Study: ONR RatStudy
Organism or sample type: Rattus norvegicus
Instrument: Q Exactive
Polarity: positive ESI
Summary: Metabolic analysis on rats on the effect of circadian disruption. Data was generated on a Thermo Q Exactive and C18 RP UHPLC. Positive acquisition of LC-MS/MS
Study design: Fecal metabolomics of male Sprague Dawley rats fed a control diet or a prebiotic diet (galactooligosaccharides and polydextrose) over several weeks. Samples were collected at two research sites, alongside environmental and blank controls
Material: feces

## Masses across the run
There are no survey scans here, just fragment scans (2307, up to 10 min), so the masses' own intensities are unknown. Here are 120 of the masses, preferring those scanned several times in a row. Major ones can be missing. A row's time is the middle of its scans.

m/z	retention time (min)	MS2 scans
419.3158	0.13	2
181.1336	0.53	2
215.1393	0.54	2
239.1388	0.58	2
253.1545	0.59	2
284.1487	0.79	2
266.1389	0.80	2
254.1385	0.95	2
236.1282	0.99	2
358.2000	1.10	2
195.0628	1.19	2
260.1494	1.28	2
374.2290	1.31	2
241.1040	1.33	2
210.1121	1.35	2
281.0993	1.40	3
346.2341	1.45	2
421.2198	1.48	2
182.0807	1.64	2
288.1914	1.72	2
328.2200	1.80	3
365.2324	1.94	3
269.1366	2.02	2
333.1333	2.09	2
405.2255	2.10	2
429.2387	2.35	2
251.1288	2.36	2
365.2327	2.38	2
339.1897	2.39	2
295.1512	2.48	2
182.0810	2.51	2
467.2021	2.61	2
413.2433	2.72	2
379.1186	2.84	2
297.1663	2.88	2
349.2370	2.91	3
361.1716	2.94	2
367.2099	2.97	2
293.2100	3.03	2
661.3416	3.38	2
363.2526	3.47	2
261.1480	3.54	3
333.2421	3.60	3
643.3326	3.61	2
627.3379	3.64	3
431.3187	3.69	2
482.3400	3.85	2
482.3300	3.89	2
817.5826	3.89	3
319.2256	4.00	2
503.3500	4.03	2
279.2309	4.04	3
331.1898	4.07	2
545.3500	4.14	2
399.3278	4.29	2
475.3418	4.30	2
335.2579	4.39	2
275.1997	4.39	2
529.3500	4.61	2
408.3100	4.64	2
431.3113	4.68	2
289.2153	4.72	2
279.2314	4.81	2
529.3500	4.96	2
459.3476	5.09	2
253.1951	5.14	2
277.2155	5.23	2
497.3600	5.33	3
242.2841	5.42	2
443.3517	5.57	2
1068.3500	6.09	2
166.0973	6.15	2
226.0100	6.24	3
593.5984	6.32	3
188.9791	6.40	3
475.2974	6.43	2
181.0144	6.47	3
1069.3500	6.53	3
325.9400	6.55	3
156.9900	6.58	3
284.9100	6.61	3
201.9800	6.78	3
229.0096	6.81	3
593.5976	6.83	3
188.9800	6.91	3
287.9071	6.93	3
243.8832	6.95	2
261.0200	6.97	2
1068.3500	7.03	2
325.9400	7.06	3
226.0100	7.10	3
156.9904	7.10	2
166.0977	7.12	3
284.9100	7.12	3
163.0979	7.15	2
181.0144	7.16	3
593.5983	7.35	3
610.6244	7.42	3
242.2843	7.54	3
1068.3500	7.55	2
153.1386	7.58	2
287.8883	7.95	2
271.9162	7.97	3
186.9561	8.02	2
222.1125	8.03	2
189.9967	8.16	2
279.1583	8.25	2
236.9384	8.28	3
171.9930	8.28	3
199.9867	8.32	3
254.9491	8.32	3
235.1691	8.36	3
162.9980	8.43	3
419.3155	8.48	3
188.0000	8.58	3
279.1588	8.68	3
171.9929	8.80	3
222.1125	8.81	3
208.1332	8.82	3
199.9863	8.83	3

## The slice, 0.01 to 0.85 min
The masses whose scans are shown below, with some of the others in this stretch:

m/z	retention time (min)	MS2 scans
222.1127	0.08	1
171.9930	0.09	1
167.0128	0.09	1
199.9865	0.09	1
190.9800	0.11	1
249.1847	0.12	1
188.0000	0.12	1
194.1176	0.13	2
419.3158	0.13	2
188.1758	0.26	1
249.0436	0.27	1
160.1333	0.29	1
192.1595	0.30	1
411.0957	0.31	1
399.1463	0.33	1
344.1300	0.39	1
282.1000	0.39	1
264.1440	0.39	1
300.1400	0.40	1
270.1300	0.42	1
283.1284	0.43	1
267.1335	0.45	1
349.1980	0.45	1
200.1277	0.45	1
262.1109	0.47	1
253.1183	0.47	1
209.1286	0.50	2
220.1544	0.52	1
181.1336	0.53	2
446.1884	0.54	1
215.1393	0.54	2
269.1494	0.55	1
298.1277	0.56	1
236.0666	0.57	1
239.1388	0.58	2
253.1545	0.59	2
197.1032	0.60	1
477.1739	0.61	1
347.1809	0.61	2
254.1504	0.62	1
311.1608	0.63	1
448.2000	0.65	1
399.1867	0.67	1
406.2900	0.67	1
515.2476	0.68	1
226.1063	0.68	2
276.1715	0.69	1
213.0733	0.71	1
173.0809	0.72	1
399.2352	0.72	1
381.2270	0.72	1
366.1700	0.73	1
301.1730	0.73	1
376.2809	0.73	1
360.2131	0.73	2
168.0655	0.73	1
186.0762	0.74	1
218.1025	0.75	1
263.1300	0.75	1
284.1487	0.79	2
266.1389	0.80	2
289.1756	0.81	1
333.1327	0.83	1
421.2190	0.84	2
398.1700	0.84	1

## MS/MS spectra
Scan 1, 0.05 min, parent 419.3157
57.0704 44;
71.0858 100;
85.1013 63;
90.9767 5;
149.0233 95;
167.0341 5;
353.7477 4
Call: C26H43O4+; most likely C26H42O4 as [M+H]+. No structure assigned.
Assigned peaks: 167.0341 = C8H7O4+; 149.0233 = C8H5O3+; 85.1013 = C6H13+; 71.0858 = C5H11+; 57.0704 = C4H9+

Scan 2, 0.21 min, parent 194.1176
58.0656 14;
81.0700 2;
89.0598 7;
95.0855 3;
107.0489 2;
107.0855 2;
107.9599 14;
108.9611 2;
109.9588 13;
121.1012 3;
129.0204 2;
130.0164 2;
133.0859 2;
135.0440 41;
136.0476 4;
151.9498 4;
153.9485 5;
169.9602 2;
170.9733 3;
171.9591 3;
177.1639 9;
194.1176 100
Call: C11H16NO2+; most likely C11H15NO2 as [M+H]+. No structure assigned.
Assigned peaks: 194.1176 = precursor; 135.0440 = C8H7O2+ (loss of C3H9N); 107.0855 = C8H11+ (loss of C3H5NO2); 107.0489 = C7H7O+ (loss of C4H9NO); 95.0855 = C7H11+ (loss of C4H5NO2); 81.0700 = C6H9+; 58.0656 = C3H8N+

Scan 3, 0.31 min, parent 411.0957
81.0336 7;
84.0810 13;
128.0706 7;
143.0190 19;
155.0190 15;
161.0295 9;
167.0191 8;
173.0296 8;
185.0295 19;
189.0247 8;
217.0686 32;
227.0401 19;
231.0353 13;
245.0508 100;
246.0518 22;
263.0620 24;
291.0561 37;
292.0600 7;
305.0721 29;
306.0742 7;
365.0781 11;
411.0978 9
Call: Low-mass fragments fit 84.0810 C5H10N+. Formula candidates: C16H19N4O7S+, score 0.10.

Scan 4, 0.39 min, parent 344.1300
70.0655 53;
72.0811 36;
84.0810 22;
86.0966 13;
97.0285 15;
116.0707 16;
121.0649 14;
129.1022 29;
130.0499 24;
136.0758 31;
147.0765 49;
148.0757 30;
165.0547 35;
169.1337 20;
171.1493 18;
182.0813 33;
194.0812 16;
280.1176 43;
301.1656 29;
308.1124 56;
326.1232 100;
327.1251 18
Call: Low-mass fragments fit 130.0499 C5H8NO3+, 116.0707 C5H10NO2+, 86.0966 C5H12N+, 84.0810 C5H10N+, 72.0811 C4H10N+, 70.0655 C4H8N+. Possible markers: 84.0810 (lysine or pipecolate immonium), 70.0655 (proline immonium). Formula candidates: C13H23NNaO8+, score 0.40; C19H22NO3S+, score 0.14.

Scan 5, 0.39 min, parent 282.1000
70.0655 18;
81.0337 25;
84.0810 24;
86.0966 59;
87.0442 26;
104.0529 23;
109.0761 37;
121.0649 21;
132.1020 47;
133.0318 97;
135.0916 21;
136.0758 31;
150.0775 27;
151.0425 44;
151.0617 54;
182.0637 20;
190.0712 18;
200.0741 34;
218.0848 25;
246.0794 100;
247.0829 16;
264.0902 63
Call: Mass differences fit H2O to 264.0902, 2 H2O to 246.0794, CH2O2 + H2O to 218.0848. Low-mass fragments fit 109.0761 C6H9N2+, 87.0442 C4H7O2+, 86.0966 C5H12N+, 84.0810 C5H10N+, 70.0655 C4H8N+. Possible markers: 86.0966 (leucine or isoleucine immonium), 84.0810 (lysine or pipecolate immonium), 70.0655 (proline immonium). Formula candidates: C10H20NO6S+, score 0.42.

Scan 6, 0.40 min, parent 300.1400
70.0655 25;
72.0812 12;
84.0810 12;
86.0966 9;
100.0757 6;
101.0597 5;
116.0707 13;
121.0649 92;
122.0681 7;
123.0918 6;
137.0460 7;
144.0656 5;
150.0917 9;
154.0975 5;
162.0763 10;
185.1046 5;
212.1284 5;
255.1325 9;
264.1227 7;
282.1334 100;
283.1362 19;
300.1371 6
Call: Low-mass fragments fit 144.0656 C6H10NO3+, 123.0918 C7H11N2+, 116.0707 C5H10NO2+, 86.0966 C5H12N+, 84.0810 C5H10N+, 72.0812 C4H10N+, 70.0655 C4H8N+. Possible markers: 70.0655 (proline immonium). Formula candidates: C12H23NNaO6+, score 0.38.

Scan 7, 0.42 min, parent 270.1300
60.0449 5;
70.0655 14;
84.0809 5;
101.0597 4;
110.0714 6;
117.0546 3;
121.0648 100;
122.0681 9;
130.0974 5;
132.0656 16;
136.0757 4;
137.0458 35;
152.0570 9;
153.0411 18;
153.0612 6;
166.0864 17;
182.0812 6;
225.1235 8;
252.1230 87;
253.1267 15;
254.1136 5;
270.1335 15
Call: Low-mass fragments fit 132.0656 C5H10NO3+, 84.0809 C5H10N+, 70.0655 C4H8N+.

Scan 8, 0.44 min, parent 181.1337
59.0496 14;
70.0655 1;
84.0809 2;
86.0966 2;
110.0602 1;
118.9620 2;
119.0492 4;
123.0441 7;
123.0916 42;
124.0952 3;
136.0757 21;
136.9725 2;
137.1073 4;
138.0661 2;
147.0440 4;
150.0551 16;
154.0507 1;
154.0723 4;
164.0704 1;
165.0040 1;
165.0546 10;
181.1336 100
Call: Tentative composition C10H17N2O+. A better scan would help confirm this.
Assigned peaks: 181.1336 = precursor; 137.1073 = C8H13N2+ (loss of C2H4O); 136.0757 = C8H10NO+ (loss of C2H7N); 123.0916 = C7H11N2+ (loss of C3H6O); 86.0966 = C5H12N+ (loss of C5H5NO); 84.0809 = C5H10N+ (loss of C5H7NO); 59.0496 = C3H7O+

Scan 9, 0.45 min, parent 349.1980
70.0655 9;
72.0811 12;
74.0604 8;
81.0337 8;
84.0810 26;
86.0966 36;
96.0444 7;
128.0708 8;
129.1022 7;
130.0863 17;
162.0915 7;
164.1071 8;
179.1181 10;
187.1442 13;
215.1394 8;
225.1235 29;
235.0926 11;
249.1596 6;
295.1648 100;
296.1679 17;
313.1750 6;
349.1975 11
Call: Mass differences fit 3 H2O to 295.1648, C6H10O5 to 187.1442. Low-mass fragments fit 86.0966 C5H12N+, 84.0810 C5H10N+, 74.0604 C3H8NO+, 72.0811 C4H10N+, 70.0655 C4H8N+. Possible markers: 86.0966 (leucine or isoleucine immonium), 84.0810 (lysine or pipecolate immonium). Formula candidates: C15H29N2O7+, score 0.31.

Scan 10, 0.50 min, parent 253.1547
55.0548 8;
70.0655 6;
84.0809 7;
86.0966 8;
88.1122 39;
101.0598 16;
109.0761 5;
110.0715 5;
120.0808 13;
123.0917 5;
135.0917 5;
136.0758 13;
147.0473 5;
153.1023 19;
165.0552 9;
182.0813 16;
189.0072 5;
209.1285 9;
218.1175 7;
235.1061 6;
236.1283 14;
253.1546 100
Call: Tentatively NCCCCNC(Cc1ccc(O)cc1)C(=O)O (C13H20N2O3, [M+H]+).
Assigned peaks: 253.1546 = precursor; 236.1283 = C13H18NO3+ (loss of NH3); 218.1175 = C13H16NO2+ (loss of H2O + NH3); 209.1285 = C11H17N2O2+ (loss of C2H4O); 182.0813 = C9H12NO3+ (loss of C4H9N); 165.0552 = C9H9O3+ (loss of C4H12N2); 153.1023 = C8H13N2O+; 136.0758 = C8H10NO+; 135.0917 = C8H11N2+; 123.0917 = C7H11N2+; 120.0808 = C8H10N+; 109.0761 = C6H9N2+; 101.0598 = C5H9O2+; 88.1122 = C5H14N+; 86.0966 = C5H12N+; 84.0809 = C5H10N+; 70.0655 = C4H8N+; 55.0548 = C4H7+
Ranked candidates for C13H20N2O3 [M+H]+: 56% NCCCCNC(Cc1ccc(O)cc1)C(=O)O; 44% not listed

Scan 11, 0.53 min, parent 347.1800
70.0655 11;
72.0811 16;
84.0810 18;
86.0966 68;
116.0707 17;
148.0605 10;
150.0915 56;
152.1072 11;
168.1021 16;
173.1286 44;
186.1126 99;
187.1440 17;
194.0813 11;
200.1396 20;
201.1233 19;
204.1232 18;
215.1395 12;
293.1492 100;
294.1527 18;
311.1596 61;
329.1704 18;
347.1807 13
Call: C15H27N2O7+; most likely C15H26N2O7 as [M+H]+. No structure assigned.
Assigned peaks: 347.1807 = precursor; 329.1704 = C15H25N2O6+ (loss of H2O); 311.1596 = C15H23N2O5+ (loss of 2 H2O); 293.1492 = C15H21N2O4+ (loss of 3 H2O); 215.1395 = C10H19N2O3+; 204.1232 = C9H18NO4+; 201.1233 = C9H17N2O3+; 187.1440 = C9H19N2O2+; 186.1126 = C9H16NO3+; 173.1286 = C8H17N2O2+; 168.1021 = C9H14NO2+; 152.1072 = C9H14NO+; 150.0915 = C9H12NO+; 148.0605 = C5H10NO4+; 116.0707 = C5H10NO2+; 86.0966 = C5H12N+; 84.0810 = C5H10N+; 72.0811 = C4H10N+; 70.0655 = C4H8N+

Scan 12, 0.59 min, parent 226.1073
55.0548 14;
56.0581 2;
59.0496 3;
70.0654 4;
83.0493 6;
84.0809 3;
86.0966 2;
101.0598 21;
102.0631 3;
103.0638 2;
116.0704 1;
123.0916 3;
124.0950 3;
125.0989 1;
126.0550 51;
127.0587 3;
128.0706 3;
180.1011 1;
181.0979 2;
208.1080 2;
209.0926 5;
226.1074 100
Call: C11H16NO4+; most likely C11H15NO4 as [M+H]+. No structure assigned.
Assigned peaks: 226.1074 = precursor; 128.0706 = C6H10NO2+ (loss of C5H6O2); 126.0550 = C6H8NO2+; 101.0598 = C5H9O2+; 84.0809 = C5H10N+; 83.0493 = C5H7O+; 70.0654 = C4H8N+; 59.0496 = C3H7O+; 55.0548 = C4H7+
Ranked candidates for C11H15NO4 [M+H]+: 9% 5-(3-hydroxy-2-methyl-4-oxo-1-pyridinyl)pentanoic acid, Cc1c(O)c(=O)ccn1CCCCC(=O)O; 5% Cc1cc(O)cc(=O)n1CCCCC(=O)O (in silico); 86% not listed

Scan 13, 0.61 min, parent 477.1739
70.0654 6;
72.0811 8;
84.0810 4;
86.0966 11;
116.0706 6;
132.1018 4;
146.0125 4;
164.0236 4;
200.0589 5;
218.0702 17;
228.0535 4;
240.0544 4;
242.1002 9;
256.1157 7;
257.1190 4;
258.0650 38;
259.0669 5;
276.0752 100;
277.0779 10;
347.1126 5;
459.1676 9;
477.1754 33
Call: Low-mass fragments fit 116.0706 C5H10NO2+, 86.0966 C5H12N+, 72.0811 C4H10N+, 70.0654 C4H8N+.

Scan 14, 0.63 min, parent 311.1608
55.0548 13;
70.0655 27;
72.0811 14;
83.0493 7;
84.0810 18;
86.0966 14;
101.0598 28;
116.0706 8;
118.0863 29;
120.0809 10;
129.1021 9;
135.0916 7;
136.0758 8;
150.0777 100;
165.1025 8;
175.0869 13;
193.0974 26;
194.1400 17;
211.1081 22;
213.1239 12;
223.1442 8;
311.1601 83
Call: Tentative composition C15H23N2O5+.
Assigned peaks: 311.1601 = precursor; 223.1442 = C12H19N2O2+ (loss of C3H4O3); 213.1239 = C10H17N2O3+ (loss of C5H6O2); 211.1081 = C10H15N2O3+; 193.0974 = C10H13N2O2+; 175.0869 = C10H11N2O+; 165.1025 = C9H13N2O+; 150.0777 = C8H10N2O+•; 136.0758 = C8H10NO+; 135.0916 = C8H11N2+; 129.1021 = C6H13N2O+; 120.0809 = C8H10N+; 118.0863 = C5H12NO2+; 116.0706 = C5H10NO2+; 101.0598 = C5H9O2+; 86.0966 = C5H12N+; 84.0810 = C5H10N+; 83.0493 = C5H7O+; 72.0811 = C4H10N+; 70.0655 = C4H8N+; 55.0548 = C4H7+

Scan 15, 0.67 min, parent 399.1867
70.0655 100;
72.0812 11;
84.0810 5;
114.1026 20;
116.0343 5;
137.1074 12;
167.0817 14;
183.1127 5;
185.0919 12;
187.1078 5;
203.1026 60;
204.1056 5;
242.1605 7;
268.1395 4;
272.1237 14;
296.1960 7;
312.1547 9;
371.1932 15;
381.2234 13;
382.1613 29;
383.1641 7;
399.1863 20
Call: Tentative composition C17H27N4O7+.
Assigned peaks: 399.1863 = precursor; 382.1613 = C17H24N3O7+ (loss of NH3); 371.1932 = C16H27N4O6+ (loss of CO); 312.1547 = C14H22N3O5+ (loss of C3H5NO2); 296.1960 = C15H26N3O3+; 272.1237 = C11H18N3O5+; 268.1395 = C10H22NO7+; 203.1026 = C8H15N2O4+; 187.1078 = C8H15N2O3+; 185.0919 = C8H13N2O3+; 183.1127 = C9H15N2O2+; 167.0817 = C8H11N2O2+; 137.1074 = C8H13N2+; 116.0343 = C4H6NO3+; 114.1026 = C5H12N3+; 84.0810 = C5H10N+; 72.0812 = C4H10N+; 70.0655 = C4H8N+

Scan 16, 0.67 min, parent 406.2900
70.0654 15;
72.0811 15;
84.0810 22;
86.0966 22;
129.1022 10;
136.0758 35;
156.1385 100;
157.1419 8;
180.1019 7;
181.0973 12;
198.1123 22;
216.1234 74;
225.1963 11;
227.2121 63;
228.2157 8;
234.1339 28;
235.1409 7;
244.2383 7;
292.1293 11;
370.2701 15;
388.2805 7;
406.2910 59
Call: Mass differences fit 2 H2O to 370.2701. Low-mass fragments fit 86.0966 C5H12N+, 84.0810 C5H10N+, 72.0811 C4H10N+, 70.0654 C4H8N+. Possible markers: 86.0966 (leucine or isoleucine immonium), 84.0810 (lysine or pipecolate immonium), 70.0654 (proline immonium). Formula candidates: C19H40N3O6+, score 0.13.

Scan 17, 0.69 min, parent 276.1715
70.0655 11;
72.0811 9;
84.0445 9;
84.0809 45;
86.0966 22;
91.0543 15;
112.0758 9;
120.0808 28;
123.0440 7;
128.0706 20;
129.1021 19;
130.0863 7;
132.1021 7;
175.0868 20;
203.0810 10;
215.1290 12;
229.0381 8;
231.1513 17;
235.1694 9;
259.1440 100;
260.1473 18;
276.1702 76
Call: Tentative composition C15H22N3O2+.
Assigned peaks: 276.1702 = precursor; 259.1440 = C15H19N2O2+ (loss of NH3); 215.1290 = C14H17NO+•; 203.0810 = C11H11N2O2+ (loss of C4H11N); 175.0868 = C10H11N2O+; 132.1021 = C6H14NO2+; 130.0863 = C6H12NO2+; 129.1021 = C6H13N2O+; 128.0706 = C6H10NO2+; 123.0440 = C7H7O2+; 120.0808 = C8H10N+; 112.0758 = C6H10NO+; 91.0543 = C7H7+; 86.0966 = C5H12N+; 84.0809 = C5H10N+; 84.0445 = C4H6NO+; 72.0811 = C4H10N+; 70.0655 = C4H8N+

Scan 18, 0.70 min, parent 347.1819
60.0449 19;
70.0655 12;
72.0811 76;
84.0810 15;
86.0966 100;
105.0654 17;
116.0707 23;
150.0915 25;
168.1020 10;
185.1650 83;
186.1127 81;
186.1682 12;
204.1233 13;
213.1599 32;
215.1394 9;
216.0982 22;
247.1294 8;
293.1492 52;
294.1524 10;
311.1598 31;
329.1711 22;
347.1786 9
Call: Tentative composition C15H27N2O7+. A better scan would help confirm this.
Assigned peaks: 347.1786 = precursor; 329.1711 = C15H25N2O6+ (loss of H2O); 311.1598 = C15H23N2O5+ (loss of 2 H2O); 293.1492 = C15H21N2O4+ (loss of 3 H2O); 247.1294 = C10H19N2O5+; 215.1394 = C10H19N2O3+; 213.1599 = C11H21N2O2+; 204.1233 = C9H18NO4+; 186.1127 = C9H16NO3+; 185.1650 = C10H21N2O+; 168.1020 = C9H14NO2+; 150.0915 = C9H12NO+; 116.0707 = C5H10NO2+; 105.0654 = C3H9N2O2+; 86.0966 = C5H12N+; 84.0810 = C5H10N+; 72.0811 = C4H10N+; 70.0655 = C4H8N+; 60.0449 = C2H6NO+

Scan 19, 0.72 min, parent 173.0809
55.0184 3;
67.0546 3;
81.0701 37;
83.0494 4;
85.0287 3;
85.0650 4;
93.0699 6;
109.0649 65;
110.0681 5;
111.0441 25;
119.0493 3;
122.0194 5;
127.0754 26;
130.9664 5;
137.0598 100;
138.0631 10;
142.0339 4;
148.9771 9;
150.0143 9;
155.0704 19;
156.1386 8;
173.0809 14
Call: The ion is C8H13O4+.
Assigned peaks: 173.0809 = precursor; 155.0704 = C8H11O3+ (loss of H2O); 137.0598 = C8H9O2+ (loss of 2 H2O); 127.0754 = C7H11O2+ (loss of CH2O2); 111.0441 = C6H7O2+ (loss of C2H6O2); 109.0649 = C7H9O+ (loss of CH2O2 + H2O); 93.0699 = C7H9+ (loss of CH4O4); 83.0494 = C5H7O+ (loss of C3H6O3); 81.0701 = C6H9+ (loss of C2H4O4)

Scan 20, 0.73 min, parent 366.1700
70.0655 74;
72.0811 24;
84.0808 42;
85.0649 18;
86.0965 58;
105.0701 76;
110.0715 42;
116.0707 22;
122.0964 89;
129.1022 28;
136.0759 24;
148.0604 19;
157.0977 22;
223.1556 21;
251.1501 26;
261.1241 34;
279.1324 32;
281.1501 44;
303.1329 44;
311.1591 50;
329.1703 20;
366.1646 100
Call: Low-mass fragments fit 122.0964 C8H12N+, 116.0707 C5H10NO2+, 105.0701 C8H9+, 86.0965 C5H12N+, 84.0808 C5H10N+, 72.0811 C4H10N+, 70.0655 C4H8N+. Possible markers: 86.0965 (leucine or isoleucine immonium), 84.0808 (lysine or pipecolate immonium), 70.0655 (proline immonium). Formula candidates: C14H28N3O6S+, score 0.15.

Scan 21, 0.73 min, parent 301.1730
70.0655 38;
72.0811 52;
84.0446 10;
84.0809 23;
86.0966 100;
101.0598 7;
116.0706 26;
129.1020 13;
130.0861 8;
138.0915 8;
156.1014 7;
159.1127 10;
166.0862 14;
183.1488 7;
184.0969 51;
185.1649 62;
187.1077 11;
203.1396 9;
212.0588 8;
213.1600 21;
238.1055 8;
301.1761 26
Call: The ion is C14H25N2O5+.
Assigned peaks: 301.1761 = precursor; 213.1600 = C11H21N2O2+ (loss of C3H4O3); 203.1396 = C9H19N2O3+ (loss of C5H6O2); 187.1077 = C8H15N2O3+; 185.1649 = C10H21N2O+; 184.0969 = C9H14NO3+; 183.1488 = C10H19N2O+; 166.0862 = C9H12NO2+; 159.1127 = C7H15N2O2+; 156.1014 = C8H14NO2+; 138.0915 = C8H12NO+; 130.0861 = C6H12NO2+; 129.1020 = C6H13N2O+; 116.0706 = C5H10NO2+; 101.0598 = C5H9O2+; 86.0966 = C5H12N+; 84.0809 = C5H10N+; 84.0446 = C4H6NO+; 72.0811 = C4H10N+; 70.0655 = C4H8N+

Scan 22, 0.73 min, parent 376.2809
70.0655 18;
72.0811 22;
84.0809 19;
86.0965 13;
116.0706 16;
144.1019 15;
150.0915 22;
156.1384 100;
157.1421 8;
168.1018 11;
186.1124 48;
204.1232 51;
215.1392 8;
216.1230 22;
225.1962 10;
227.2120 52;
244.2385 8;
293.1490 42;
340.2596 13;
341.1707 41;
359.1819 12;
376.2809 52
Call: Mass differences fit 2 H2O to 340.2596. Formula candidates: C18H38N3O5+, score 0.71. The first would be C18H37N3O5 as [M+H]+. Assuming C18H38N3O5+: assigned product ions: 340.2596 C18H34N3O3+, 244.2385 C13H30N3O+, 227.2120 C13H27N2O+, 225.1962 C13H25N2O+, 216.1230 C10H18NO4+, 215.1392 C10H19N2O3+, 204.1232 C9H18NO4+, 186.1124 C9H16NO3+, 168.1018 C9H14NO2+, 156.1384 C9H18NO+, 150.0915 C9H12NO+, 144.1019 C7H14NO2+, 116.0706 C5H10NO2+, 86.0965 C5H12N+, 84.0809 C5H10N+, 72.0811 C4H10N+, 70.0655 C4H8N+.

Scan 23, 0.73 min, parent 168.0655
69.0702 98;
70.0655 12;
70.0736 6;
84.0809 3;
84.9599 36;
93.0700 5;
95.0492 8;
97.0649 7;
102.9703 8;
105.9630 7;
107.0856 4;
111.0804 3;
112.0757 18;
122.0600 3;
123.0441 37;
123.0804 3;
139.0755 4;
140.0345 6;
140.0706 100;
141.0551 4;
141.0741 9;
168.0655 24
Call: Tentative composition C8H10NO3+.
Assigned peaks: 168.0655 = precursor; 141.0551 = C7H9O3+ (loss of HCN); 140.0706 = C7H10NO2+ (loss of CO); 140.0345 = C6H6NO3+ (loss of C2H4); 123.0441 = C7H7O2+ (loss of CH3NO); 112.0757 = C6H10NO+ (loss of C2O2); 97.0649 = C6H9O+ (loss of C2HNO2); 95.0492 = C6H7O+ (loss of C2H3NO2); 93.0700 = C7H9+ (loss of CHNO3); 70.0655 = C4H8N+ (loss of C4H2O3); 69.0702 = C5H9+ (loss of C3HNO3)

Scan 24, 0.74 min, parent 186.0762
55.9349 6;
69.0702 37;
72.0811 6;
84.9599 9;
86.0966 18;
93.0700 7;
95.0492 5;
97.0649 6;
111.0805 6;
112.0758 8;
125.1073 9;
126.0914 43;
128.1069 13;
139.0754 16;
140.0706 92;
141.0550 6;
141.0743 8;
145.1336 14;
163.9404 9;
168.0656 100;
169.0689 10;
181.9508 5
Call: C8H12NO4+; most likely C8H11NO4 as [M+H]+. No structure assigned.
Assigned peaks: 168.0656 = C8H10NO3+ (loss of H2O); 141.0550 = C7H9O3+ (loss of CH3NO); 140.0706 = C7H10NO2+ (loss of CH2O2); 112.0758 = C6H10NO+ (loss of C2H2O3); 111.0805 = C7H11O+ (loss of CHNO3); 97.0649 = C6H9O+ (loss of C2H3NO3); 95.0492 = C6H7O+ (loss of C2H5NO3); 93.0700 = C7H9+ (loss of CH3NO4); 86.0966 = C5H12N+ (loss of C3O4); 72.0811 = C4H10N+; 69.0702 = C5H9+

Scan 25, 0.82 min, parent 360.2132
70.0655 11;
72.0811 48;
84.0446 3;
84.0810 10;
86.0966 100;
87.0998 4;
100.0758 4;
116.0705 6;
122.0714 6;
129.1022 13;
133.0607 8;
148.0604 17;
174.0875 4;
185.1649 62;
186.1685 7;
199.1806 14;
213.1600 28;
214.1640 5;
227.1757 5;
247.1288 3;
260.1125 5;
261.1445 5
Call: [M+H]+ of C16H29N3O6; a weak lead is Leu-Val-Glu, CC(C)CC(N)C(=O)NC(C(=O)NC(CCC(=O)O)C(=O)O)C(C)C or something close to it.
Assigned peaks: 261.1445 = C11H21N2O5+ (loss of C5H9NO); 260.1125 = C11H18NO6+; 227.1757 = C12H23N2O2+; 213.1600 = C11H21N2O2+; 199.1806 = C11H23N2O+; 185.1649 = C10H21N2O+; 174.0875 = C6H12N3O3+; 148.0604 = C5H10NO4+; 133.0607 = C4H9N2O3+; 129.1022 = C6H13N2O+; 122.0714 = C6H8N3+; 116.0705 = C5H10NO2+; 86.0966 = C5H12N+; 84.0810 = C5H10N+; 72.0811 = C4H10N+; 70.0655 = C4H8N+
Ranked candidates for C16H29N3O6 [M+H]+: 8% Leu-Val-Glu, CC(C)CC(N)C(=O)NC(C(=O)NC(CCC(=O)O)C(=O)O)C(C)C; 6% Val-Leu-Glu, CC(C)CC(NC(=O)C(N)C(C)C)C(=O)NC(CCC(=O)O)C(=O)O; 86% not listed

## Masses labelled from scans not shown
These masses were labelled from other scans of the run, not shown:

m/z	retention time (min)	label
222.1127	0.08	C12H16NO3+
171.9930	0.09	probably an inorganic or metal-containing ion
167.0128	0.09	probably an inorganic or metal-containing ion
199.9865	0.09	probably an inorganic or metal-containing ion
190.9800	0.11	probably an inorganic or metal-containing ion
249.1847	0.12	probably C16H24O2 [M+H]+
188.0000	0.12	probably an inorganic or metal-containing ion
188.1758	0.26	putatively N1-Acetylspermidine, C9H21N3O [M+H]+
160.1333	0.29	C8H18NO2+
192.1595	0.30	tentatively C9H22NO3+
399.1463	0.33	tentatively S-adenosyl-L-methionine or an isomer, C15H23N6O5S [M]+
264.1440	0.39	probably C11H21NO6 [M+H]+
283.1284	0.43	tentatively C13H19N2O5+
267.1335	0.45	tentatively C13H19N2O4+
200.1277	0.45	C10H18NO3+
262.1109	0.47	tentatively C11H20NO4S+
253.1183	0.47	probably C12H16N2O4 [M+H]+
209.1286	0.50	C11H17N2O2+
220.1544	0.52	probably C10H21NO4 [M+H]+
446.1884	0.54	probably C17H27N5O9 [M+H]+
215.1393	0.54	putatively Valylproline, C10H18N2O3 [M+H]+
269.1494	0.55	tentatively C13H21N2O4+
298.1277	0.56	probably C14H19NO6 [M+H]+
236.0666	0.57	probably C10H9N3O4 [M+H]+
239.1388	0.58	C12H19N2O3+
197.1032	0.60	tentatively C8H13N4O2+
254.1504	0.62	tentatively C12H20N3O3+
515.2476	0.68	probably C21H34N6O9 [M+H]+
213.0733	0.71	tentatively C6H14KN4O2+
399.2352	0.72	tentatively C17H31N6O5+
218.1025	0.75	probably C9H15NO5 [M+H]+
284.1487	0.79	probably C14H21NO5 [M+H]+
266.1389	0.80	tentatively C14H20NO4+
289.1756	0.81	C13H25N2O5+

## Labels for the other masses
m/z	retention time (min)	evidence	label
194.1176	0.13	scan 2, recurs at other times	probably C11H15NO2 [M+H]+ (perhaps background, or a peak's tail)
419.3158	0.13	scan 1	probably C26H42O4 [M+H]+
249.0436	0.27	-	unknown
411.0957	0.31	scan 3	unknown
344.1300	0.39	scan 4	unknown
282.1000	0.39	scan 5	unknown
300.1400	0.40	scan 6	unknown
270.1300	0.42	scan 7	unknown
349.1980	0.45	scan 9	unknown
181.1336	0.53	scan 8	tentatively C10H17N2O+
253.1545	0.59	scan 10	tentatively NCCCCNC(Cc1ccc(O)cc1)C(=O)O, C13H20N2O3 [M+H]+
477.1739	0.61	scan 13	unknown
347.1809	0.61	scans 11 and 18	probably C15H26N2O7 [M+H]+
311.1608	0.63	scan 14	tentatively C15H23N2O5+
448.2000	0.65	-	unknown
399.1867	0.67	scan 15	tentatively C17H27N4O7+
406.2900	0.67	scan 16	unknown
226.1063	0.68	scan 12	probably C11H15NO4 [M+H]+
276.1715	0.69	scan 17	tentatively C15H22N3O2+
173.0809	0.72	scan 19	C8H13O4+
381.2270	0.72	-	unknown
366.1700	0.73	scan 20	unknown
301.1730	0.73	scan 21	C14H25N2O5+
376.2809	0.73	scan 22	unknown
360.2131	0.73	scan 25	tentatively Leu-Val-Glu or an isomer, C16H29N3O6 [M+H]+
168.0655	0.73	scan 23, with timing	probably [M+H-H2O]+ of the molecule that gives 186.0762 (C8H11NO4)
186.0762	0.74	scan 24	probably C8H11NO4 [M+H]+
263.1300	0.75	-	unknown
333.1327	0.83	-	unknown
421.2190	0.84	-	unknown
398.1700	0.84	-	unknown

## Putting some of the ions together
- At 0.74 min, 2 masses probably come from one molecule, C8H11NO4: 186.0762 [M+H]+ and 168.0655 [M+H-H2O]+.